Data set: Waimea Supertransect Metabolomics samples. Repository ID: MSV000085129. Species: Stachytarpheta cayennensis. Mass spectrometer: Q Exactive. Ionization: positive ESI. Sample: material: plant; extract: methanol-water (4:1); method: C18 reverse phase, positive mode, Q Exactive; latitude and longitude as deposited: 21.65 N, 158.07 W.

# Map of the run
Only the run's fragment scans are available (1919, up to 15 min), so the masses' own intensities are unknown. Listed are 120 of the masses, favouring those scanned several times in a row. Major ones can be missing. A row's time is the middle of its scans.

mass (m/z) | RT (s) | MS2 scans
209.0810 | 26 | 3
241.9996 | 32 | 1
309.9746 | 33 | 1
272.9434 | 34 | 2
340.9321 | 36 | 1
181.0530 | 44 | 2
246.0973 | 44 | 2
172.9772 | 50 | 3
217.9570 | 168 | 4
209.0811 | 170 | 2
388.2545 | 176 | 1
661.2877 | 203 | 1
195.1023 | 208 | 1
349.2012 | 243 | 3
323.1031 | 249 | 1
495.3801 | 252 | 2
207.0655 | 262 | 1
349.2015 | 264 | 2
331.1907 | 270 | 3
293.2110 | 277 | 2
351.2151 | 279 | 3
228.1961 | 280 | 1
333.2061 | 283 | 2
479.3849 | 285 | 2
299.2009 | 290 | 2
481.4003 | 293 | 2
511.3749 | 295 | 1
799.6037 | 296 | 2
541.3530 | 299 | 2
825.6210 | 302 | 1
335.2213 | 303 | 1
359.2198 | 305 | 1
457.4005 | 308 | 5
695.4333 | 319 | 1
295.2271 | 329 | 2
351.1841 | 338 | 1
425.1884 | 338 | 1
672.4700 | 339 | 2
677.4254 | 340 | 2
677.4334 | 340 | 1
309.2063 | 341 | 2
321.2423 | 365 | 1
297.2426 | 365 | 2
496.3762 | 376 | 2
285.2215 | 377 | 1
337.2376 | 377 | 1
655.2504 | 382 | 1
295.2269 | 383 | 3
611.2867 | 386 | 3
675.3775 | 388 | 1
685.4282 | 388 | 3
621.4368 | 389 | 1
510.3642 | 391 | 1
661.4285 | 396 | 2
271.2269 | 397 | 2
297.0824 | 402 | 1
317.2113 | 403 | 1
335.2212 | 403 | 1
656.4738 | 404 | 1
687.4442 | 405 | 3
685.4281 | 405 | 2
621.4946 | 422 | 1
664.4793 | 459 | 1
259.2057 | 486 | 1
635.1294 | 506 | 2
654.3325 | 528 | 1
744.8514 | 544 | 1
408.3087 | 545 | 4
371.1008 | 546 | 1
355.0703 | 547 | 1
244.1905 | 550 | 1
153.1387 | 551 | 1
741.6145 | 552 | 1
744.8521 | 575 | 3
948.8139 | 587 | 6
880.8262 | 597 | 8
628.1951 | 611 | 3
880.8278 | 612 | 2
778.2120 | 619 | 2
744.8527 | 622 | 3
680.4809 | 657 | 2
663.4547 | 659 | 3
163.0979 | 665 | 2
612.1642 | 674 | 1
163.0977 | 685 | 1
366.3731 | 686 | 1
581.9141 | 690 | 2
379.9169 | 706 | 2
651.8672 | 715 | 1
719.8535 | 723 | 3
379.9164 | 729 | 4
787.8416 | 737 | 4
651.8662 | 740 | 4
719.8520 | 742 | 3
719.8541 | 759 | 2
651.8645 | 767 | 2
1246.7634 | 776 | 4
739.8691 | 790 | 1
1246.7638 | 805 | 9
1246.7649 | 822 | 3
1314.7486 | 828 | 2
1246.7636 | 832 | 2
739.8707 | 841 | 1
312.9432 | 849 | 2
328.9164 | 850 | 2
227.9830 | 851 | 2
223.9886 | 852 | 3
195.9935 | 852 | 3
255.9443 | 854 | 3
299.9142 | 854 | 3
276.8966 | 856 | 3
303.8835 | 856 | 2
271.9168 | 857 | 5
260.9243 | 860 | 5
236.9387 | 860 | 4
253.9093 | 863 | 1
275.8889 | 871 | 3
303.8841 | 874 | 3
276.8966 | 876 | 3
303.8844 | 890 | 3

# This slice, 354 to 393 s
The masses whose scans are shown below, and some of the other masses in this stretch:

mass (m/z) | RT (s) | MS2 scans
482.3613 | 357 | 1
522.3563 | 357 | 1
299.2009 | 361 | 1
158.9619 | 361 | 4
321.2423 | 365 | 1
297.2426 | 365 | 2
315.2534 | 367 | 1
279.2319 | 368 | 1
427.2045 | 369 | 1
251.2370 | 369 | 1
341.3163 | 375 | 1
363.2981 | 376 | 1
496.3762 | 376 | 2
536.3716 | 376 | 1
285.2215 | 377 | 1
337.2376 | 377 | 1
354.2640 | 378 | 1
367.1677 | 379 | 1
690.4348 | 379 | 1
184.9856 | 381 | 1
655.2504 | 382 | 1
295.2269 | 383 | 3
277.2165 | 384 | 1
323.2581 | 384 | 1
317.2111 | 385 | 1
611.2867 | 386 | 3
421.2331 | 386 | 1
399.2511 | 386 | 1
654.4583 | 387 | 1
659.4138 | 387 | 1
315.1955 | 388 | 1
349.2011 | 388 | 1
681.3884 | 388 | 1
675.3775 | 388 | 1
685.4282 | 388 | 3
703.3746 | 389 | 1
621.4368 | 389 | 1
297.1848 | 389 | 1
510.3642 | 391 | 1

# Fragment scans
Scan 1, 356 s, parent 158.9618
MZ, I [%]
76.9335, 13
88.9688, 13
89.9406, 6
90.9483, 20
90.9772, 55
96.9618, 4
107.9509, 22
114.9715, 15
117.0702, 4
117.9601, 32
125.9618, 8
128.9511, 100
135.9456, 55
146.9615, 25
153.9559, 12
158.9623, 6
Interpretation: Likely salt cluster ion. (p = 0.80)

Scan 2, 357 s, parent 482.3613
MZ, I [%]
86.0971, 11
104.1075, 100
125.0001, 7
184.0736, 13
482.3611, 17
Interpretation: Probably LPC O-16:0, C24H52NO6P, as [M+H]+. (p = 0.84).
Annotated peaks:
  482.3611 C24H53NO6P+ (precursor)
  184.0736 C5H15NO4P+
  125.0001 C2H6O4P+
  104.1075 C5H14NO+
  86.0971 C5H12N+

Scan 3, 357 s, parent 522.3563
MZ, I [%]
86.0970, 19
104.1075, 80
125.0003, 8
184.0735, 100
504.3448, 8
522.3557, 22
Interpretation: Level 3: LPC 18:1 | C26H52NO7P | [M+H]+.
Annotated peaks:
  522.3557 C26H53NO7P+ (precursor)
  504.3448 C26H51NO6P+
  184.0735 C5H15NO4P+
  125.0003 C2H6O4P+
  104.1075 C5H14NO+
  86.0970 C5H12N+

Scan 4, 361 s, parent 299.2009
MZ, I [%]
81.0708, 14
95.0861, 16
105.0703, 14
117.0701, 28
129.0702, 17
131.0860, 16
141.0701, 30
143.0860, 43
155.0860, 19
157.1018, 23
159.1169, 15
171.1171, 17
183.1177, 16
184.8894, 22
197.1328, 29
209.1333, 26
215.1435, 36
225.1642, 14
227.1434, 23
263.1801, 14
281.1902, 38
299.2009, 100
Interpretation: Composition C20H27O2+; not identified further. (p = 1.00).
Annotated peaks:
  299.2009 C20H27O2+ (precursor)
  281.1902 C20H25O+
  263.1801 C20H23+
  227.1434 C16H19O+
  225.1642 C17H21+
  215.1435 C15H19O+
  209.1333 C16H17+
  197.1328 C15H17+
  183.1177 C14H15+
  171.1171 C13H15+
  159.1169 C12H15+
  157.1018 C12H13+
  155.0860 C12H11+
  143.0860 C11H11+
  141.0701 C11H9+
  131.0860 C10H11+
  129.0702 C10H9+
  117.0701 C9H9+
  105.0703 C8H9+
  95.0861 C7H11+
  81.0708 C6H9+

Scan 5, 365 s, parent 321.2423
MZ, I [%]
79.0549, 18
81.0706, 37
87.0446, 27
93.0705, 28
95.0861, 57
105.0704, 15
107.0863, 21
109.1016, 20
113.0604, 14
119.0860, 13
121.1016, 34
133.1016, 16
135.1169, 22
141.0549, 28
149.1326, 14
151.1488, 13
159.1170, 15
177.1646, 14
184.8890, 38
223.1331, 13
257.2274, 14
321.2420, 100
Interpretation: C20H33O3+; most likely C20H32O3 as [M+H]+. No structure assigned. (p = 0.82).
Annotated peaks:
  321.2420 C20H33O3+ (precursor)
  257.2274 C19H29+
  223.1331 C13H19O3+
  177.1646 C13H21+
  159.1170 C12H15+
  151.1488 C11H19+
  149.1326 C11H17+
  141.0549 C7H9O3+
  135.1169 C10H15+
  133.1016 C10H13+
  121.1016 C9H13+
  119.0860 C9H11+
  113.0604 C6H9O2+
  109.1016 C8H13+
  107.0863 C8H11+
  105.0704 C8H9+
  95.0861 C7H11+
  93.0705 C7H9+
  87.0446 C4H7O2+
  81.0706 C6H9+
  79.0549 C6H7+

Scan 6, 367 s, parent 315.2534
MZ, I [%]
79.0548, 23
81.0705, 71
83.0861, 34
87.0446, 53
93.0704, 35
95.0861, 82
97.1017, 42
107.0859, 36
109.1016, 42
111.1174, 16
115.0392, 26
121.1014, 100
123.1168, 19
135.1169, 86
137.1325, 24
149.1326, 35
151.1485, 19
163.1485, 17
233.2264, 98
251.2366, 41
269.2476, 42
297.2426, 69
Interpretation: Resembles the [M+H]+ spectrum of Avocadene 1-acetate (C=CCCCCCCCCCCCC(O)CC(O)COC(C)=O, m/z 329.2686); the precursor differs by -CH2. Formula C18H34O4, [M+H]+. Probably one CH2 fewer (demethylated form or lower homolog); the site is not known. The formula is firmer than the structure.
Annotated peaks:
  297.2426 C18H33O3+
  269.2476 C17H33O2+
  251.2366 C17H31O+
  233.2264 C17H29+
  163.1485 C12H19+
  151.1485 C11H19+
  149.1326 C11H17+
  137.1325 C10H17+
  135.1169 C10H15+
  123.1168 C9H15+
  121.1014 C9H13+
  111.1174 C8H15+
  109.1016 C8H13+
  107.0859 C8H11+
  97.1017 C7H13+
  95.0861 C7H11+
  93.0704 C7H9+
  87.0446 C4H7O2+
  83.0861 C6H11+
  81.0705 C6H9+
  79.0548 C6H7+

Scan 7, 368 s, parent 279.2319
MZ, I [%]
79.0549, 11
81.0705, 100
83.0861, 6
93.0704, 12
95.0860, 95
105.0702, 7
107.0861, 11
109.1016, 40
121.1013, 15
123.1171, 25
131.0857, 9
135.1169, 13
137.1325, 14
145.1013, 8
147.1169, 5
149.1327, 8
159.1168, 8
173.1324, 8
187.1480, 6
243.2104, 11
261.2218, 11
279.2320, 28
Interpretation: Comes out with scan 6, and together they fit one molecule, C18H34O4, as [M+H]+ there and [M+H-2H2O]+ here. From this scan alone: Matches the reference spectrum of FA 18:3: C18H30O2, ion [M+H]+. Compound class: fatty acid.
Annotated peaks:
  279.2320 C18H31O2+ (precursor)
  261.2218 C18H29O+
  243.2104 C18H27+
  149.1327 C11H17+
  147.1169 C11H15+
  145.1013 C11H13+
  137.1325 C10H17+
  135.1169 C10H15+
  131.0857 C10H11+
  123.1171 C9H15+
  121.1013 C9H13+
  109.1016 C8H13+
  107.0861 C8H11+
  105.0702 C8H9+
  95.0860 C7H11+
  93.0704 C7H9+
  83.0861 C6H11+
  81.0705 C6H9+
  79.0549 C6H7+

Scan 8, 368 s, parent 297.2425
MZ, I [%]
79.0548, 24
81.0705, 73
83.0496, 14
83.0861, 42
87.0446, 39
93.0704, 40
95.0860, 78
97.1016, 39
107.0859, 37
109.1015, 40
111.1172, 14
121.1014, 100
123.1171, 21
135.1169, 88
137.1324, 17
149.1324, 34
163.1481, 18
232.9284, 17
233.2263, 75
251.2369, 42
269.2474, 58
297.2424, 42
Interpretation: Appears at about the same time as scan 6, and together they fit one molecule, C18H34O4, as [M+H]+ there and [M+H-H2O]+ here. The ion is then C18H33O3+.
Annotated peaks:
  297.2424 C18H33O3+ (precursor)
  269.2474 C17H33O2+
  251.2369 C17H31O+
  233.2263 C17H29+
  163.1481 C12H19+
  149.1324 C11H17+
  137.1324 C10H17+
  135.1169 C10H15+
  123.1171 C9H15+
  121.1014 C9H13+
  111.1172 C8H15+
  109.1015 C8H13+
  107.0859 C8H11+
  97.1016 C7H13+
  95.0860 C7H11+
  93.0704 C7H9+
  87.0446 C4H7O2+
  83.0861 C6H11+
  83.0496 C5H7O+
  81.0705 C6H9+
  79.0548 C6H7+

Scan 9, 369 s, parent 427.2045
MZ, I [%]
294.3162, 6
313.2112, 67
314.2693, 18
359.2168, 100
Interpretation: Formula candidates: C18H32N2NaO8+, score 0.12. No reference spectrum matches.

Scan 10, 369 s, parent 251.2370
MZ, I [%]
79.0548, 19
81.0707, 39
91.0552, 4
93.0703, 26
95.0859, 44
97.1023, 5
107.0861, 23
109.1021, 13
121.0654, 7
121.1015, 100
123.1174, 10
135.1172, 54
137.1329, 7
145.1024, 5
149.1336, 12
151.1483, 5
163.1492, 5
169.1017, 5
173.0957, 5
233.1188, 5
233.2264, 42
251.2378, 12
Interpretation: Composition C17H31O+; not identified further. (p = 1.00).
Annotated peaks:
  251.2378 C17H31O+ (precursor)
  233.2264 C17H29+
  163.1492 C12H19+
  151.1483 C11H19+
  149.1336 C11H17+
  137.1329 C10H17+
  135.1172 C10H15+
  123.1174 C9H15+
  121.1015 C9H13+
  109.1021 C8H13+
  107.0861 C8H11+
  97.1023 C7H13+
  95.0859 C7H11+
  93.0703 C7H9+
  91.0552 C7H7+
  81.0707 C6H9+
  79.0548 C6H7+

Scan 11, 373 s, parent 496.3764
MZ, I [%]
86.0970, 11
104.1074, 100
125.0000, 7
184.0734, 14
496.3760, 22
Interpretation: Probably LPC O-17:0, C25H54NO6P, as [M+H]+. (p = 0.80).
Annotated peaks:
  496.3760 C25H55NO6P+ (precursor)
  184.0734 C5H15NO4P+
  125.0000 C2H6O4P+
  104.1074 C5H14NO+
  86.0970 C5H12N+

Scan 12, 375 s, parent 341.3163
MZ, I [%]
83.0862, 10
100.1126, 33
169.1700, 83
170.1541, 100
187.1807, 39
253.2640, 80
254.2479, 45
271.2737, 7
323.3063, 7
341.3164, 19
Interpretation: C20H41N2O2+; most likely C20H40N2O2 as [M+H]+. No structure assigned. (p = 0.99).
Annotated peaks:
  341.3164 C20H41N2O2+ (precursor)
  323.3063 C20H39N2O+
  254.2479 C16H32NO+
  253.2640 C16H33N2+
  187.1807 C10H23N2O+
  170.1541 C10H20NO+
  169.1700 C10H21N2+
  100.1126 C6H14N+
  83.0862 C6H11+

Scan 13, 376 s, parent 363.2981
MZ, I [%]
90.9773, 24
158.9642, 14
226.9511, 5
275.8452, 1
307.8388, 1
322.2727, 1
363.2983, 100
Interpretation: Appears at about the same time as scan 12, and the two masses fit one molecule, C20H40N2O2, as [M+H]+ there and [M+Na]+ here. So this ion is probably C20H40N2NaO2+.

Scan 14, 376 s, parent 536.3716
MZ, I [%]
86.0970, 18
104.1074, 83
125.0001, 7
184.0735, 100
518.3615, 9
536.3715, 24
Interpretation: Lipid: LPC 19:1 (C27H54NO7P, [M+H]+). Double-bond position and branching are not determined.
Annotated peaks:
  536.3715 C27H55NO7P+ (precursor)
  518.3615 C27H53NO6P+
  184.0735 C5H15NO4P+
  125.0001 C2H6O4P+
  104.1074 C5H14NO+
  86.0970 C5H12N+

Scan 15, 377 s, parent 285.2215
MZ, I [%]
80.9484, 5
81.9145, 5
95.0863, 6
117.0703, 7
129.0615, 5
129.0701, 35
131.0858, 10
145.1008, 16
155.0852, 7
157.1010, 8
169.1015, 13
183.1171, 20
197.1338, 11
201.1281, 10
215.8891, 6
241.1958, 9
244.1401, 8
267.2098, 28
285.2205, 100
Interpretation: Composition C20H29O+; not identified further. (p = 0.99).
Annotated peaks:
  285.2205 C20H29O+ (precursor)
  241.1958 C18H25+
  201.1281 C14H17O+
  197.1338 C15H17+
  183.1171 C14H15+
  169.1015 C13H13+
  157.1010 C12H13+
  155.0852 C12H11+
  145.1008 C11H13+
  131.0858 C10H11+
  129.0701 C10H9+
  117.0703 C9H9+
  95.0863 C7H11+

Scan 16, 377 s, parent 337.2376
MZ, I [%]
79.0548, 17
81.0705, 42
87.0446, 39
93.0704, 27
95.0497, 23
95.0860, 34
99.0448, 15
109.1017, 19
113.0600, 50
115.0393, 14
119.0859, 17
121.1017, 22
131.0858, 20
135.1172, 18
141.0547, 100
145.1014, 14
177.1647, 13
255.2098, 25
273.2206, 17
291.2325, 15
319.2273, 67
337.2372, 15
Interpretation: Composition C20H33O4+; not identified further. (p = 0.99).
Annotated peaks:
  337.2372 C20H33O4+ (precursor)
  319.2273 C20H31O3+
  291.2325 C19H31O2+
  177.1647 C13H21+
  145.1014 C11H13+
  141.0547 C7H9O3+
  135.1172 C10H15+
  131.0858 C10H11+
  121.1017 C9H13+
  119.0859 C9H11+
  115.0393 C5H7O3+
  113.0600 C6H9O2+
  109.1017 C8H13+
  99.0448 C5H7O2+
  95.0860 C7H11+
  95.0497 C6H7O+
  93.0704 C7H9+
  87.0446 C4H7O2+
  81.0705 C6H9+
  79.0548 C6H7+

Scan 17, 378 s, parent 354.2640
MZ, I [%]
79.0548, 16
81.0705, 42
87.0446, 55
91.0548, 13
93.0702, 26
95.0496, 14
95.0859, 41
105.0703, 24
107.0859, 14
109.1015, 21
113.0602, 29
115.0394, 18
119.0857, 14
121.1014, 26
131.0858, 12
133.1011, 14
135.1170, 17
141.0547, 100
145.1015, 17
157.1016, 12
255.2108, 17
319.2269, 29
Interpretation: C20H36NO4+; most likely C20H32O4 as [M+NH4]+. No structure assigned. (p = 0.89).
Annotated peaks:
  319.2269 C20H31O3+
  255.2108 C19H27+
  157.1016 C12H13+
  145.1015 C11H13+
  141.0547 C7H9O3+
  135.1170 C10H15+
  133.1011 C10H13+
  131.0858 C10H11+
  121.1014 C9H13+
  119.0857 C9H11+
  115.0394 C5H7O3+
  113.0602 C6H9O2+
  109.1015 C8H13+
  107.0859 C8H11+
  105.0703 C8H9+
  95.0859 C7H11+
  95.0496 C6H7O+
  93.0702 C7H9+
  91.0548 C7H7+
  87.0446 C4H7O2+
  81.0705 C6H9+
  79.0548 C6H7+

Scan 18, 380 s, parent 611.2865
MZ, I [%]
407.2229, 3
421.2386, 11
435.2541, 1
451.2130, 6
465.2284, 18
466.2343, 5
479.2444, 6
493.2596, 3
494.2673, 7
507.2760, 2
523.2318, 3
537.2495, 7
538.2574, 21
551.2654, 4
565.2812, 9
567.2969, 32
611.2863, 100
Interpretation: C35H39N4O6+; most likely C35H38N4O6 as [M+H]+. No structure assigned. (p = 0.97). Class: Tetrapyrroles and derivatives.
Annotated peaks:
  611.2863 C35H39N4O6+ (precursor)
  567.2969 C34H39N4O4+
  565.2812 C34H37N4O4+
  551.2654 C33H35N4O4+
  538.2574 C32H34N4O4+•
  537.2495 C32H33N4O4+
Candidates for C35H38N4O6 [M+H]+, with the chance of each:
  CCC1=C(C)C2=NC1=CC1=NC(=C(CC(=O)OC)C3=NC(=CC4=NC(=C2)C(CC)=C4C)C(C)C3CCC(=O)O)C(C(=O)O)=C1C (in silico), p=0.06
  CCC1c2cc3[nH]c4c(c3C)C(=O)C(C(=O)O)c4c3nc(cc4[nH]c(cc(n2)C1C)c(C(C)=O)c4C)C(C)C3CCC(=O)OC, p=0.06
  other, p=0.88

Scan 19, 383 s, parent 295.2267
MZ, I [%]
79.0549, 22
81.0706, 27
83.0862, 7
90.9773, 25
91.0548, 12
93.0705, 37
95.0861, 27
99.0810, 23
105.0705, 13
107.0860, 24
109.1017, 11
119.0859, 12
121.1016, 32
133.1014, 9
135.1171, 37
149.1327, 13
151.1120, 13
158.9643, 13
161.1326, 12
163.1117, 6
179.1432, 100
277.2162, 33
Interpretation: C18H31O3+; most likely C18H30O3 as [M+H]+. No structure assigned. (p = 0.92).
Annotated peaks:
  277.2162 C18H29O2+
  179.1432 C12H19O+
  163.1117 C11H15O+
  161.1326 C12H17+
  151.1120 C10H15O+
  149.1327 C11H17+
  135.1171 C10H15+
  133.1014 C10H13+
  121.1016 C9H13+
  119.0859 C9H11+
  109.1017 C8H13+
  107.0860 C8H11+
  105.0705 C8H9+
  99.0810 C6H11O+
  95.0861 C7H11+
  93.0705 C7H9+
  91.0548 C7H7+
  83.0862 C6H11+
  81.0706 C6H9+
  79.0549 C6H7+

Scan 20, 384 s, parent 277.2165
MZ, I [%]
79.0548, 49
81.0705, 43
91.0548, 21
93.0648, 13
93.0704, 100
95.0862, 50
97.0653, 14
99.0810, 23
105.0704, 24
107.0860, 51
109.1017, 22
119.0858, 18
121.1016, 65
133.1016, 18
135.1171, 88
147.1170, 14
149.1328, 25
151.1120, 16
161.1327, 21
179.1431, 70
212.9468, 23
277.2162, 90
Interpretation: Elutes with scan 19, and the two masses fit one molecule, C18H30O3, as [M+H]+ there and [M+H-H2O]+ here. That would make the ion C18H29O2+.
Annotated peaks:
  277.2162 C18H29O2+ (precursor)
  179.1431 C12H19O+
  161.1327 C12H17+
  151.1120 C10H15O+
  149.1328 C11H17+
  147.1170 C11H15+
  135.1171 C10H15+
  133.1016 C10H13+
  121.1016 C9H13+
  119.0858 C9H11+
  109.1017 C8H13+
  107.0860 C8H11+
  105.0704 C8H9+
  99.0810 C6H11O+
  97.0653 C6H9O+
  95.0862 C7H11+
  93.0704 C7H9+
  91.0548 C7H7+
  81.0705 C6H9+
  79.0548 C6H7+

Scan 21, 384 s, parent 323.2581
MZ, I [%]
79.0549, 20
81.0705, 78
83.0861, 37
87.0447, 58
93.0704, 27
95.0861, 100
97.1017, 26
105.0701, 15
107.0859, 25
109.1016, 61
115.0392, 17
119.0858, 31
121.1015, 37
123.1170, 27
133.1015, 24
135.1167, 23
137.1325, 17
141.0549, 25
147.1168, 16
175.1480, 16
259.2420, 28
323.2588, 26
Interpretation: Composition C20H35O3+; not identified further. (p = 1.00).
Annotated peaks:
  323.2588 C20H35O3+ (precursor)
  259.2420 C19H31+
  175.1480 C13H19+
  147.1168 C11H15+
  141.0549 C7H9O3+
  137.1325 C10H17+
  135.1167 C10H15+
  133.1015 C10H13+
  123.1170 C9H15+
  121.1015 C9H13+
  119.0858 C9H11+
  115.0392 C5H7O3+
  109.1016 C8H13+
  107.0859 C8H11+
  105.0701 C8H9+
  97.1017 C7H13+
  95.0861 C7H11+
  93.0704 C7H9+
  87.0447 C4H7O2+
  83.0861 C6H11+
  81.0705 C6H9+
  79.0549 C6H7+

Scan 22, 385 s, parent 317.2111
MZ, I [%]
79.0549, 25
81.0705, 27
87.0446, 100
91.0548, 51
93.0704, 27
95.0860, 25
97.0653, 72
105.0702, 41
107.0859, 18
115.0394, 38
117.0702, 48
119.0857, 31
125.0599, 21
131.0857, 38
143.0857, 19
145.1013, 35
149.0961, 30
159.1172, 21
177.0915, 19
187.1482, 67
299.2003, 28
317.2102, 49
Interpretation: Composition C20H29O3+; not identified further. (p = 1.00).
Annotated peaks:
  317.2102 C20H29O3+ (precursor)
  299.2003 C20H27O2+
  187.1482 C14H19+
  177.0915 C11H13O2+
  159.1172 C12H15+
  149.0961 C10H13O+
  145.1013 C11H13+
  143.0857 C11H11+
  131.0857 C10H11+
  125.0599 C7H9O2+
  119.0857 C9H11+
  117.0702 C9H9+
  115.0394 C5H7O3+
  107.0859 C8H11+
  105.0702 C8H9+
  97.0653 C6H9O+
  95.0860 C7H11+
  93.0704 C7H9+
  91.0548 C7H7+
  87.0446 C4H7O2+
  81.0705 C6H9+
  79.0549 C6H7+

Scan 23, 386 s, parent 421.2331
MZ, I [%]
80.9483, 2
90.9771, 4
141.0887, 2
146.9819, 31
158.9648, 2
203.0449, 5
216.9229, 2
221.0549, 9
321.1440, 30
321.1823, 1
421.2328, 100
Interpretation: C18H39NaO7P+; most likely C18H39O7P as [M+Na]+. No structure assigned. (p = 0.99). Class: Organic phosphoric acids and derivatives.
Annotated peaks:
  421.2328 C18H39NaO7P+ (precursor)
  321.1440 C12H27NaO6P+
  221.0549 C6H15NaO5P+
  203.0449 C6H13NaO4P+
  146.9819 C2H5NaO4P+
  141.0887 C6H14NaO2+
Candidates for C18H39O7P [M+Na]+, with the chance of each:
  Tri(butoxyethyl)phosphate, CCCCOCCOP(=O)(OCCOCCCC)OCCOCCCC, p=0.17
  other, p=0.83

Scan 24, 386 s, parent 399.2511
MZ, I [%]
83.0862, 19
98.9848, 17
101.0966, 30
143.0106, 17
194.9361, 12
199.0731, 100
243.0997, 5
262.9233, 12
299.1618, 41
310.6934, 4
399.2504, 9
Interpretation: Appears at about the same time as scan 23, and the two masses fit one molecule, C18H39O7P, as [M+Na]+ there and [M+H]+ here. Tri(butoxyethyl)phosphate, C18H39O7P, [M+H]+, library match (level 2). SMILES CCCCOCCOP(=O)(OCCOCCCC)OCCOCCCC. Compound class: Organic acids and derivatives > Organic phosphoric acids and derivatives.
Annotated peaks:
  399.2504 C18H40O7P+ (precursor)
  299.1618 C12H28O6P+ from *OP(=O)(OCCOCCCC)OCCOCCCC
  243.0997 C8H20O6P+
  199.0731 C6H16O5P+
  143.0106 C2H8O5P+
  101.0966 C6H13O+ from *CCOCCCC
  98.9848 H4O4P+
  83.0862 C6H11+

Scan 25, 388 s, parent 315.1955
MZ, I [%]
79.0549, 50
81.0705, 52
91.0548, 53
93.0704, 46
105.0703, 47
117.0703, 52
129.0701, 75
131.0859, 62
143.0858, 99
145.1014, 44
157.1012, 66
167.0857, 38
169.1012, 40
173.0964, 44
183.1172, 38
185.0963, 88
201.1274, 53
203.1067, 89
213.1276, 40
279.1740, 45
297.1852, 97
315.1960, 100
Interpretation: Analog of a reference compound (CCCCC=CC=CC1=C(C=CCCCCC(=O)O)CCC1=O); mass difference -2.0157, -H2. Formula C20H26O3, [M+H]+. The formula is firmer than the structure.
Annotated peaks:
  315.1960 C20H27O3+ (precursor)
  297.1852 C20H25O2+
  279.1740 C20H23O+
  213.1276 C15H17O+
  203.1067 C13H15O2+
  201.1274 C14H17O+
  185.0963 C13H13O+
  183.1172 C14H15+
  173.0964 C12H13O+
  169.1012 C13H13+
  167.0857 C13H11+
  157.1012 C12H13+
  145.1014 C11H13+
  143.0858 C11H11+
  131.0859 C10H11+
  129.0701 C10H9+
  117.0703 C9H9+
  105.0703 C8H9+
  93.0704 C7H9+
  91.0548 C7H7+
  81.0705 C6H9+
  79.0549 C6H7+

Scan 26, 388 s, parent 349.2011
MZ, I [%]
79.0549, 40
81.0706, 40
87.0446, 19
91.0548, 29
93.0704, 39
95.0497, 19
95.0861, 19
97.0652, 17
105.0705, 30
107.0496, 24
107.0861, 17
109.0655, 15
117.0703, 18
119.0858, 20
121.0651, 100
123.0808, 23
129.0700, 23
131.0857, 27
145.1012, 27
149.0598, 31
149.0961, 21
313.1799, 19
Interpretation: C20H29O5+; most likely C20H28O5 as [M+H]+. No structure assigned. (p = 0.77).
Annotated peaks:
  313.1799 C20H25O3+
  149.0961 C10H13O+
  149.0598 C9H9O2+
  145.1012 C11H13+
  131.0857 C10H11+
  129.0700 C10H9+
  123.0808 C8H11O+
  121.0651 C8H9O+
  119.0858 C9H11+
  117.0703 C9H9+
  109.0655 C7H9O+
  107.0861 C8H11+
  107.0496 C7H7O+
  105.0705 C8H9+
  97.0652 C6H9O+
  95.0861 C7H11+
  95.0497 C6H7O+
  93.0704 C7H9+
  91.0548 C7H7+
  87.0446 C4H7O2+
  81.0706 C6H9+
  79.0549 C6H7+

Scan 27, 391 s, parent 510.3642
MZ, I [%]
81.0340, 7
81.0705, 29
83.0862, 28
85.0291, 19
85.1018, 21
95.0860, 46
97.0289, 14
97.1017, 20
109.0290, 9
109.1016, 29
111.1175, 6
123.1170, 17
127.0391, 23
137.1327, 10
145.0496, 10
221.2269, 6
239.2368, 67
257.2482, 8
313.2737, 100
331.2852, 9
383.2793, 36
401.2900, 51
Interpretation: C25H52NO9+; most likely C25H48O9 as [M+NH4]+. No structure assigned. (p = 0.99).
Annotated peaks:
  401.2900 C22H41O6+
  383.2793 C22H39O5+
  331.2852 C19H39O4+
  313.2737 C19H37O3+
  257.2482 C16H33O2+
  239.2368 C16H31O+
  221.2269 C16H29+
  145.0496 C6H9O4+
  137.1327 C10H17+
  127.0391 C6H7O3+
  123.1170 C9H15+
  111.1175 C8H15+
  109.1016 C8H13+
  109.0290 C6H5O2+
  97.1017 C7H13+
  97.0289 C5H5O2+
  95.0860 C7H11+
  85.1018 C6H13+
  85.0291 C4H5O2+
  83.0862 C6H11+
  81.0705 C6H9+
  81.0340 C5H5O+
Candidates for C25H48O9 [M+NH4]+, with the chance of each:
  CCCCCCCCCCCCCCCC(=O)OCC1OC(OCC(O)CO)C(O)C(O)C1O, p=0.19
  other, p=0.81

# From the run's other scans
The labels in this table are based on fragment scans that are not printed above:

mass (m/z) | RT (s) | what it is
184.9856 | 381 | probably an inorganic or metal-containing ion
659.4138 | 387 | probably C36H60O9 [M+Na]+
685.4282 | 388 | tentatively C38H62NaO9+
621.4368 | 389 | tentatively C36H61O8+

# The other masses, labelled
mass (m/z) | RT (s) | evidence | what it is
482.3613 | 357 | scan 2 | likely LPC O-16:0, C24H52NO6P [M+H]+
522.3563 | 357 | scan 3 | LPC 18:1, C26H52NO7P [M+H]+
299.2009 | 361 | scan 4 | C20H27O2+
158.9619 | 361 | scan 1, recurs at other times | probably a salt cluster ion (perhaps background, or a peak's tail)
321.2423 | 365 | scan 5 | probably C20H32O3 [M+H]+
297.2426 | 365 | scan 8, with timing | probably [M+H-H2O]+ of the molecule that gives 315.2534 (C18H34O4)
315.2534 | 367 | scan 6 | probably C18H34O4 [M+H]+
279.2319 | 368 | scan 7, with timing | putatively FA 18:3, C18H30O2 [M+H]+, though it may just be [M+H-2H2O]+ of the molecule that gives 315.2534 (C18H34O4)
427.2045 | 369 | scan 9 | no label
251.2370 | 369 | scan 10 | C17H31O+
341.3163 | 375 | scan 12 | probably C20H40N2O2 [M+H]+
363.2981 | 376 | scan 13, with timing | probably [M+Na]+ of the molecule that gives 341.3163 (C20H40N2O2)
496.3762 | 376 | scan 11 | likely LPC O-17:0, C25H54NO6P [M+H]+
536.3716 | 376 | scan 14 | LPC 19:1, C27H54NO7P [M+H]+
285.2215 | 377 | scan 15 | C20H29O+
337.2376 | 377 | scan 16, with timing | probably [M+H]+ of the molecule that gives 354.2640 (C20H32O4)
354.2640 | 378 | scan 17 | probably C20H32O4 [M+NH4]+
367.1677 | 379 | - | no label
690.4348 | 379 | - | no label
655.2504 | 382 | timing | probably [M+2Na-H]+ of the molecule that gives 611.2867 (C35H38N4O6)
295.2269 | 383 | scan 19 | probably C18H30O3 [M+H]+
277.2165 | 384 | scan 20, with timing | probably [M+H-H2O]+ of the molecule that gives 295.2269 (C18H30O3)
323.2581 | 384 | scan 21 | C20H35O3+
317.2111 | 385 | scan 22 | C20H29O3+
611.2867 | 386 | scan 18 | probably C35H38N4O6 [M+H]+
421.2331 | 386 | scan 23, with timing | probably [M+Na]+ of the molecule that gives 399.2511 (putatively Tri(butoxyethyl)phosphate), usually a lab contaminant
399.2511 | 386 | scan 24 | putatively Tri(butoxyethyl)phosphate, C18H39O7P [M+H]+, usually a lab contaminant
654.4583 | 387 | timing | probably [M+NH4]+ of the molecule that gives 659.4138 (C36H60O9)
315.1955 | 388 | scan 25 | probably C20H26O3 [M+H]+
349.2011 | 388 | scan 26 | probably C20H28O5 [M+H]+
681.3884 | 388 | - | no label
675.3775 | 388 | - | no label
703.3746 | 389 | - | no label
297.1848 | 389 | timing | probably [M+H-H2O]+ of the molecule that gives 315.1955 (C20H26O3)
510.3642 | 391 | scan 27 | probably C25H48O9 [M+NH4]+

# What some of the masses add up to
- At 367 s, 2 masses probably come from one molecule, C18H34O4: 315.2534 [M+H]+ and 297.2426 [M+H-H2O]+.
- At 375 s, 2 masses probably come from one molecule, C20H40N2O2: 341.3163 [M+H]+ and 363.2981 [M+Na]+.
- At 378 s, 2 masses probably come from one molecule, C20H32O4: 354.2640 [M+NH4]+ and 337.2376 [M+H]+.
- At 383 s, 2 masses probably come from one molecule, C18H30O3: 295.2269 [M+H]+ and 277.2165 [M+H-H2O]+.
- At 386 s, 2 masses probably come from one molecule, C35H38N4O6: 611.2867 [M+H]+ and 655.2504 [M+2Na-H]+.
- At 386 s, 2 masses probably come from one molecule, putatively Tri(butoxyethyl)phosphate (C18H39O7P), usually a lab contaminant: 399.2511 [M+H]+ and 421.2331 [M+Na]+.
- At 387 s, 2 masses probably come from one molecule, C36H60O9: 659.4138 [M+Na]+ and 654.4583 [M+NH4]+.
- At 388 s, 2 masses probably come from one molecule, C20H26O3: 315.1955 [M+H]+ and 297.1848 [M+H-H2O]+.